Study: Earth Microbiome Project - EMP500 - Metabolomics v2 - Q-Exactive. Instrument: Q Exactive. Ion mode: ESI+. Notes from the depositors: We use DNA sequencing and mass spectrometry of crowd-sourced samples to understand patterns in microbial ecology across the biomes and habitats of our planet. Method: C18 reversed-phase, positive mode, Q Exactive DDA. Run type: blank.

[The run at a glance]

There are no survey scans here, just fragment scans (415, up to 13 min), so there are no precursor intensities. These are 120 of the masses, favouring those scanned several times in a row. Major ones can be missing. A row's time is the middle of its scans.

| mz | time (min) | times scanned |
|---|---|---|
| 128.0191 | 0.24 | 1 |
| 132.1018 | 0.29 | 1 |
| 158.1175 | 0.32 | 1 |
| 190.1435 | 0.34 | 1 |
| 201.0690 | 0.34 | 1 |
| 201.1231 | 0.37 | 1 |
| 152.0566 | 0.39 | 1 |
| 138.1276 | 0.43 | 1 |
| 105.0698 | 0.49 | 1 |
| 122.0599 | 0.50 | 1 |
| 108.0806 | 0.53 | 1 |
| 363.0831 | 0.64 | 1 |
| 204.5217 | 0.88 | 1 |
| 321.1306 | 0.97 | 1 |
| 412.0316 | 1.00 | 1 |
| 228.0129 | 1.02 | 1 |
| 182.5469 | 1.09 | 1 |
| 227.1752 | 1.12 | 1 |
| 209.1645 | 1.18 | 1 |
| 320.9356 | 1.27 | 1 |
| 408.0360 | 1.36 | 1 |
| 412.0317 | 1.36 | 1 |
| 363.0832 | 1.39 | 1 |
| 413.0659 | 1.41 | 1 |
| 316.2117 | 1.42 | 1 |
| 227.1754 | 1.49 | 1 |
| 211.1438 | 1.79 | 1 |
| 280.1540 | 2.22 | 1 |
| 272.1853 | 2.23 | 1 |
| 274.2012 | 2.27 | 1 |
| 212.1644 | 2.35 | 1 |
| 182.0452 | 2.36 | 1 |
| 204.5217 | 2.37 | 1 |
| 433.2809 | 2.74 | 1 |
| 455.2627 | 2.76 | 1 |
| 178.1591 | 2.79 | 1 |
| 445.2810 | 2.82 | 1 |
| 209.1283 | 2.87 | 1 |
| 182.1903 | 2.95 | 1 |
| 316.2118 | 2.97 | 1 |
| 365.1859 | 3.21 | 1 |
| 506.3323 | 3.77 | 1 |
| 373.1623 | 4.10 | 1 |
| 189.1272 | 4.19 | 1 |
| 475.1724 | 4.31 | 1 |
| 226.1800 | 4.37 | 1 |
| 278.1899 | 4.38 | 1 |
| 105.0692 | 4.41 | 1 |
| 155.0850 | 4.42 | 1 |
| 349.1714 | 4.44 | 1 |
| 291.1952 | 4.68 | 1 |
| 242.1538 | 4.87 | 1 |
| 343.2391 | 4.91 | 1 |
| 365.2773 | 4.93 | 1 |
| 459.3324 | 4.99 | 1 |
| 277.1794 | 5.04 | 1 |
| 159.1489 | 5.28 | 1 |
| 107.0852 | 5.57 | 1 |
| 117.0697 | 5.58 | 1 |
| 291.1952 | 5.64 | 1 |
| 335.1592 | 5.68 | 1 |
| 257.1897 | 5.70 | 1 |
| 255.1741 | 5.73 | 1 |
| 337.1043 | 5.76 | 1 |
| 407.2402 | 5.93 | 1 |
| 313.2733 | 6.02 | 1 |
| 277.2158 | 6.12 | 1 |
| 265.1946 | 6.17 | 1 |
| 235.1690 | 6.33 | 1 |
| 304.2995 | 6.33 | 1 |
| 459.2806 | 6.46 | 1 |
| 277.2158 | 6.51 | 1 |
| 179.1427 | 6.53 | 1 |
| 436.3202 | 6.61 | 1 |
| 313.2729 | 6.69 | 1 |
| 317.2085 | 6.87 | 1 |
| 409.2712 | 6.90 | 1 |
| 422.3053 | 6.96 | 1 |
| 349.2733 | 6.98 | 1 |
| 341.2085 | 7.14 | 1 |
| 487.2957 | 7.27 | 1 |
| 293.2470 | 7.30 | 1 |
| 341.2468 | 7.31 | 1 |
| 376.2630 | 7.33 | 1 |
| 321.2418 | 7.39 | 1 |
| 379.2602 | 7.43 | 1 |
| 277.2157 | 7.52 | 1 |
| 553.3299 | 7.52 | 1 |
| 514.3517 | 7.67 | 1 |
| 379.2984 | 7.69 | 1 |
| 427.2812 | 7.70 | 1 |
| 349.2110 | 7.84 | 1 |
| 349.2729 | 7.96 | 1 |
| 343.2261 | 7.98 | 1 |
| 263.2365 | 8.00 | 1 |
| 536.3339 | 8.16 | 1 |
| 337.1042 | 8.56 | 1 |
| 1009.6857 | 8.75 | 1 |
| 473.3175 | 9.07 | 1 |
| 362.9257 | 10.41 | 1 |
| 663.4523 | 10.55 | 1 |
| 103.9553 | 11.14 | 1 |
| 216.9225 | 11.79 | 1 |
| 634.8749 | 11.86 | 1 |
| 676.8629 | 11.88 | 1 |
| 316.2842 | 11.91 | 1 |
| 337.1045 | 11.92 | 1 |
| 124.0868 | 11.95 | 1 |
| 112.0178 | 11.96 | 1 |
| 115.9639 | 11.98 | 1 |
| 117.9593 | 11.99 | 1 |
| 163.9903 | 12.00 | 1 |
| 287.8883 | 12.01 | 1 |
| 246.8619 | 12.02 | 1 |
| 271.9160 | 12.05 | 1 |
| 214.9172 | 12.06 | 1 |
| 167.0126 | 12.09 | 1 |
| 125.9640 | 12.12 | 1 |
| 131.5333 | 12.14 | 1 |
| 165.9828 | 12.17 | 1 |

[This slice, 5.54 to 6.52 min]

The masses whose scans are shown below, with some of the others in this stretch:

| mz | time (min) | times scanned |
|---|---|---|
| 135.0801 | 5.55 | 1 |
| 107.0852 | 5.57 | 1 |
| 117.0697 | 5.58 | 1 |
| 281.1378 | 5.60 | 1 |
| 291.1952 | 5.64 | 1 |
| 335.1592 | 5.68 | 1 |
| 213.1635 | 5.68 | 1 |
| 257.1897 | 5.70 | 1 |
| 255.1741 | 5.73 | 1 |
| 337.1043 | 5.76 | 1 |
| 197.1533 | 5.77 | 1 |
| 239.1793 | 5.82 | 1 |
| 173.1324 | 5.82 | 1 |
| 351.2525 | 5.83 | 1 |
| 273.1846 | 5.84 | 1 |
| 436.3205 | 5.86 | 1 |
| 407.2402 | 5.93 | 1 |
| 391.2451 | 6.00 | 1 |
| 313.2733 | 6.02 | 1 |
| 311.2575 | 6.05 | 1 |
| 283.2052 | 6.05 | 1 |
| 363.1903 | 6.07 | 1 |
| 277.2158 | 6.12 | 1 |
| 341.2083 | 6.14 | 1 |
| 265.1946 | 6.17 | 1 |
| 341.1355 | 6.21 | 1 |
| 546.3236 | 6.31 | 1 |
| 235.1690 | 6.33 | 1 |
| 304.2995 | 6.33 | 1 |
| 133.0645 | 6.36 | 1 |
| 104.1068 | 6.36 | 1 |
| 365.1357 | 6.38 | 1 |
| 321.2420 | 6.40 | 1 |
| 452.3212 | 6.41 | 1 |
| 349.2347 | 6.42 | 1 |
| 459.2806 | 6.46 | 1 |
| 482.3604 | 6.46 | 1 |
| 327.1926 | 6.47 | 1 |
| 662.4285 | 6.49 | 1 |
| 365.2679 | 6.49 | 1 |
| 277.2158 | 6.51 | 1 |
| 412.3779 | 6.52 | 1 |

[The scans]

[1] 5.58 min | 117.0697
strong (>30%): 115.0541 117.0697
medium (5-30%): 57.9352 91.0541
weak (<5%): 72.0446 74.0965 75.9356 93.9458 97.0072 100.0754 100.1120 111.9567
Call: Ion formula C9H9+; adduct and structure open.

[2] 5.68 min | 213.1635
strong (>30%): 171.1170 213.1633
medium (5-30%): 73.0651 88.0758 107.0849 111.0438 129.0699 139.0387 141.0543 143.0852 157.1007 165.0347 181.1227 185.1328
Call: Neutral losses: C2H4 to 185.1328, C3H6 to 171.1170, C4H8 to 157.1007. Ion formula probably C16H21+. (p = 0.87)

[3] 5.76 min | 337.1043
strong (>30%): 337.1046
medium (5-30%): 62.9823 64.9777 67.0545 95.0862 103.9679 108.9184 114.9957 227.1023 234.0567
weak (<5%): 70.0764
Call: Ion formula probably C18H18NaO5+. This scan alone may not settle the call.

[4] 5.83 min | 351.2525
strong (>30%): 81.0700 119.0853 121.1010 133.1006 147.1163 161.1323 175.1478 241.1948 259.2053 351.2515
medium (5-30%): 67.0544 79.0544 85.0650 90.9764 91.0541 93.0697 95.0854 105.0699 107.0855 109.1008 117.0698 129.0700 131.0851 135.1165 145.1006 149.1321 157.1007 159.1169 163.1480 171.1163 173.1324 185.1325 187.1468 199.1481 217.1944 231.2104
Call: Fragment formulas: 259.2053 C18H27O+, 241.1948 C18H25+, 175.1478 C13H19+, 161.1323 C12H17+, 147.1163 C11H15+, 119.0853 C9H11+. Probably MG 18:4, C21H34O4, as [M+H]+. (p = 0.71)

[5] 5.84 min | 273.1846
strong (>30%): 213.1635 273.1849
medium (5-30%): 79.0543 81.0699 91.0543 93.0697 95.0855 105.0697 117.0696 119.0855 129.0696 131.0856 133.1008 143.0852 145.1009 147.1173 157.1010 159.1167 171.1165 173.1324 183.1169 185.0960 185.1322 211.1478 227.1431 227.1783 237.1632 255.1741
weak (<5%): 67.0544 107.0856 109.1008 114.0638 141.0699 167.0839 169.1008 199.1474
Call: Neutral losses: H2O to 255.1741, 2 H2O to 237.1632, C2H6O to 227.1431, C2H4O2 to 213.1635. Assigned ions: 213.1635 C16H21+, 131.0856 C10H11+, 117.0696 C9H9+. A weak lead: FA 18:5;O, C18H26O3, [M+H-H2O]+. (p = 0.51)

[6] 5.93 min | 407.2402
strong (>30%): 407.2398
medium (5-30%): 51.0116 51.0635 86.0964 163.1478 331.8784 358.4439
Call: Small ions: 163.1478 C12H19+, 86.0964 C5H12N+. Often a marker: 86.0964 (leucine or isoleucine immonium); isomers are possible. Formula: undetermined. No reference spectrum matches.

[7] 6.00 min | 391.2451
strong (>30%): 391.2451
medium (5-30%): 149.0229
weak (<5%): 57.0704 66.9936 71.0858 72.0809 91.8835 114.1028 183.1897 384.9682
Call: Ion formula probably C21H36NaO5+. This scan alone may not settle the call. (p = 0.80).
Ranked candidates for C21H36O5 [M+Na]+:
CCCCCCCc1ccc(OCCOCCOCCOCCO)cc1 (in silico) 0.10
none of these 0.90

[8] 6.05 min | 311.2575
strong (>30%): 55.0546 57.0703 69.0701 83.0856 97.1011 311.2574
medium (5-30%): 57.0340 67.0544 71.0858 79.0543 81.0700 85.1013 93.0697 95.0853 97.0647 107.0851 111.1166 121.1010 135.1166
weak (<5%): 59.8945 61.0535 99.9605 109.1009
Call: Peaks explained: 97.1011 C7H13+, 83.0856 C6H11+, 69.0701 C5H9+, 57.0703 C4H9+, 57.0340 C3H5O+, 55.0546 C4H7+. C19H35O3+; most likely C19H36O4 as [M+H-H2O]+. No structure assigned. (p = 0.87) Likely class: Glycerolipids.

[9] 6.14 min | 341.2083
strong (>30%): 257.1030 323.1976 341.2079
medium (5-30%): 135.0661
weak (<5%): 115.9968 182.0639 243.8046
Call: Neutral losses: H2O to 323.1976. Ion formula probably C20H30NaO3+. This scan alone may not settle the call.

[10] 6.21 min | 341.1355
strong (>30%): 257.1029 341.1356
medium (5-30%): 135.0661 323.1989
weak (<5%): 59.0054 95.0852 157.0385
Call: Ion formula probably C16H17N6O3+. This scan alone may not settle the call. (p = 0.72).
Ranked candidates for C16H16N6O3 [M+H]+:
clathridimine, CN1C(=N)NC(=Nc2nc(Cc3ccc4c(c3)OCO4)cn2C)C1=O 0.16
Cc1noc(CNc2ncc(Cc3ccc4c(c3)OCO4)c(N)n2)n1 (in silico) 0.03
none of these 0.81

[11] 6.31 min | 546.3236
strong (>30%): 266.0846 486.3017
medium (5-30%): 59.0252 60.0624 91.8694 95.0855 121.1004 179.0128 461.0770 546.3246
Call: Neutral losses: C2H4O2 to 486.3017. Small ions: 95.0855 C7H11+. Tentative formulas, best first: C25H49NNaO10+, score 0.27; C31H48NO5S+, score 0.22. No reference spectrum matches.

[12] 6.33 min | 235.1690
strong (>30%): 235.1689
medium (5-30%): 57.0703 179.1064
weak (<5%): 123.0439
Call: Neutral losses: C4H8 to 179.1064. Fragments: 179.1064 C11H15O2+, 123.0439 C7H7O2+, 57.0703 C4H9+. Likely 3,5-Ditert-butyl-4-hydroxybenzaldehyde, CC(C)(C)c1cc(C=O)cc(C(C)(C)C)c1O (C15H22O2, [M+H]+). (p = 0.88).
Ranked candidates for C15H22O2 [M+H]+:
3,5-Ditert-butyl-4-hydroxybenzaldehyde, CC(C)(C)c1cc(C=O)cc(C(C)(C)C)c1O 0.88
3,5-Di-tert-butylsalicylaldehyde, CC(C)(C)c1cc(C=O)c(O)c(C(C)(C)C)c1 0.06
none of these 0.06

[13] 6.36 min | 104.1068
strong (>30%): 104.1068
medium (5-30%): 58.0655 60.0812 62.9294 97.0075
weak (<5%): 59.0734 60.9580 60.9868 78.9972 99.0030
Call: Neutral losses: C2H6O to 58.0655. Fragments: 60.0812 C3H10N+, 58.0655 C3H8N+. Likely Choline, C[N+](C)(C)CCO or a close isomer (C5H14NO, [M]+). (p = 0.74). Likely class: Organonitrogen compounds.
Ranked candidates for C5H14NO [M]+:
Choline, C[N+](C)(C)CCO 0.47
none of these 0.53

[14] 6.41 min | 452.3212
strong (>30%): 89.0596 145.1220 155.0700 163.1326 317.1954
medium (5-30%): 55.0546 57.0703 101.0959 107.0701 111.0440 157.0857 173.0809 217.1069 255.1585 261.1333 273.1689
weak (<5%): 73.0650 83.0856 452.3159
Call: Fragments: 155.0700 C8H11O3+, 89.0596 C4H9O2+. Likely Bis[2-(2-butoxyethoxy)ethyl] hexandioate, CCCCOCCOCCOC(=O)CCCCC(=O)OCCOCCOCCCC (C22H42O8, [M+NH4]+). (p = 0.71).
Ranked candidates for C22H42O8 [M+NH4]+:
Bis[2-(2-butoxyethoxy)ethyl] hexandioate, CCCCOCCOCCOC(=O)CCCCC(=O)OCCOCCOCCCC 0.71
bis[2-(2-butoxyethoxy)ethyl] 2-propylpropanedioate, CCCCOCCOCCOC(=O)C(CCC)C(=O)OCCOCCOCCCC 0.03
none of these 0.26

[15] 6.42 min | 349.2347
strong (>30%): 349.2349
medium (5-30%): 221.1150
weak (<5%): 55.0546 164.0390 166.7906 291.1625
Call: Ion formula C19H34NaO4+; adduct and structure open. This ion alone may not settle the call.

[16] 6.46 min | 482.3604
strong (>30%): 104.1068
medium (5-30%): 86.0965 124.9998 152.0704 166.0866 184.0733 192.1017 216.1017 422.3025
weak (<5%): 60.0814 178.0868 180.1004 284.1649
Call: Probably LPC O-16:0, C24H52NO6P, as [M+H]+. This scan alone may not settle the call. (p = 0.83)

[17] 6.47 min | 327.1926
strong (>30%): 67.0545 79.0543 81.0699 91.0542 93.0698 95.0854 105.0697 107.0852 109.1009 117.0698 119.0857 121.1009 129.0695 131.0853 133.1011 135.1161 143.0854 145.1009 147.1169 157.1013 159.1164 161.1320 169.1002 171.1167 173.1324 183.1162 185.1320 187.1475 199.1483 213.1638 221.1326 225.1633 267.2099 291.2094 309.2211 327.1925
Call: Fragments: 143.0854 C11H11+, 129.0695 C10H9+, 117.0698 C9H9+. Ion formula probably C19H28NaO3+. (p = 0.66).
Ranked candidates for C19H28O3 [M+Na]+:
11beta,17beta-dihydroxyandrost-4-ene-3-one, CC12CCC(=O)C=C1CCC1C2C(O)CC2(C)C(O)CCC12 0.07
15-Hydroxytestosterone, CC12CCC(=O)C=C1CCC1C2CCC2(C)C(O)CC(O)C12 0.03
none of these 0.90

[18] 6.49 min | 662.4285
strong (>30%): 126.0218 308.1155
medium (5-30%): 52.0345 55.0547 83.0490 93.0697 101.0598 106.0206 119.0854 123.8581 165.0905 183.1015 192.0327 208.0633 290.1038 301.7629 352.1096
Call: Assigned product ions: 308.1155 C12H22NO6S+, 183.1015 C10H15O3+, 126.0218 C2H8NO3S+, 101.0598 C5H9O2+, 83.0490 C5H7O+, 55.0547 C4H7+. Ion formula probably C34H64NO9S+. (p = 0.71)

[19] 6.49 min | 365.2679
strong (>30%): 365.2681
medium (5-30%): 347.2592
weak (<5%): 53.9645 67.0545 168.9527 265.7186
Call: C22H37O4+; most likely C22H36O4 as [M+H]+. No structure assigned.

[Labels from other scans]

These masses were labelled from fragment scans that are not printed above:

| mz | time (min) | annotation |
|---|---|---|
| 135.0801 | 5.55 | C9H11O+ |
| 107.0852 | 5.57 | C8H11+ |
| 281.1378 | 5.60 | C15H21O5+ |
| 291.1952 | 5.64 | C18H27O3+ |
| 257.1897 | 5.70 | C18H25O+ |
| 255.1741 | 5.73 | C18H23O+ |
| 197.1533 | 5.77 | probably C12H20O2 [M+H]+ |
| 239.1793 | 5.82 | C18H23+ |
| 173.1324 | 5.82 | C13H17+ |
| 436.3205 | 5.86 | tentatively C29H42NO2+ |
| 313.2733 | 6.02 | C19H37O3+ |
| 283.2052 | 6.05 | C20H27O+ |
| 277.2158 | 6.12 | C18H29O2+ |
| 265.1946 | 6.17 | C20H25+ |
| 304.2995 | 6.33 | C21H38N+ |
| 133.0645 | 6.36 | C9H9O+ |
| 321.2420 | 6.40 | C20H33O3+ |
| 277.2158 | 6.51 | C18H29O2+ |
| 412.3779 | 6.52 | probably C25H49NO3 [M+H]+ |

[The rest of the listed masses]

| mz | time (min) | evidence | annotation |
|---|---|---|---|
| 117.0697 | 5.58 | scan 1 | probably C9H9+ |
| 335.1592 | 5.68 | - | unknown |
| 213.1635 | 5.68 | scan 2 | tentatively C16H21+ |
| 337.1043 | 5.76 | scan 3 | tentatively C18H18NaO5+ |
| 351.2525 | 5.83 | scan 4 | likely MG 18:4, C21H34O4 [M+H]+ |
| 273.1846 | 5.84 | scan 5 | tentatively FA 18:5;O, C18H26O3 [M+H-H2O]+ |
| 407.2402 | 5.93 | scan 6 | unknown |
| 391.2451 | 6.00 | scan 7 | tentatively C21H36NaO5+ |
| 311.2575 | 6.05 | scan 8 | probably C19H36O4 [M+H-H2O]+ |
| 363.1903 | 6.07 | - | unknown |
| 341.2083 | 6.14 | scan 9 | tentatively C20H30NaO3+ |
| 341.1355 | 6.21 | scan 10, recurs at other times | tentatively C16H17N6O3+ (perhaps background, or a peak's tail) |
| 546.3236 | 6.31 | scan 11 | unknown |
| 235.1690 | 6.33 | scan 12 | likely 3,5-Ditert-butyl-4-hydroxybenzaldehyde, C15H22O2 [M+H]+, usually a lab contaminant |
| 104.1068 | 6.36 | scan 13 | likely Choline or an isomer, C5H14NO [M]+ |
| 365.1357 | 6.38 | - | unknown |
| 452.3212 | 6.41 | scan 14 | likely Bis[2-(2-butoxyethoxy)ethyl] hexandioate, C22H42O8 [M+NH4]+, usually a lab contaminant |
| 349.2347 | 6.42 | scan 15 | probably C19H34NaO4+ |
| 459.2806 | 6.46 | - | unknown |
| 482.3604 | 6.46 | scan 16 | likely LPC O-16:0, C24H52NO6P [M+H]+ |
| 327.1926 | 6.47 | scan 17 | tentatively C19H28NaO3+ |
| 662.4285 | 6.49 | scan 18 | tentatively C34H64NO9S+ |
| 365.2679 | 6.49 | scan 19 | probably C22H36O4 [M+H]+ |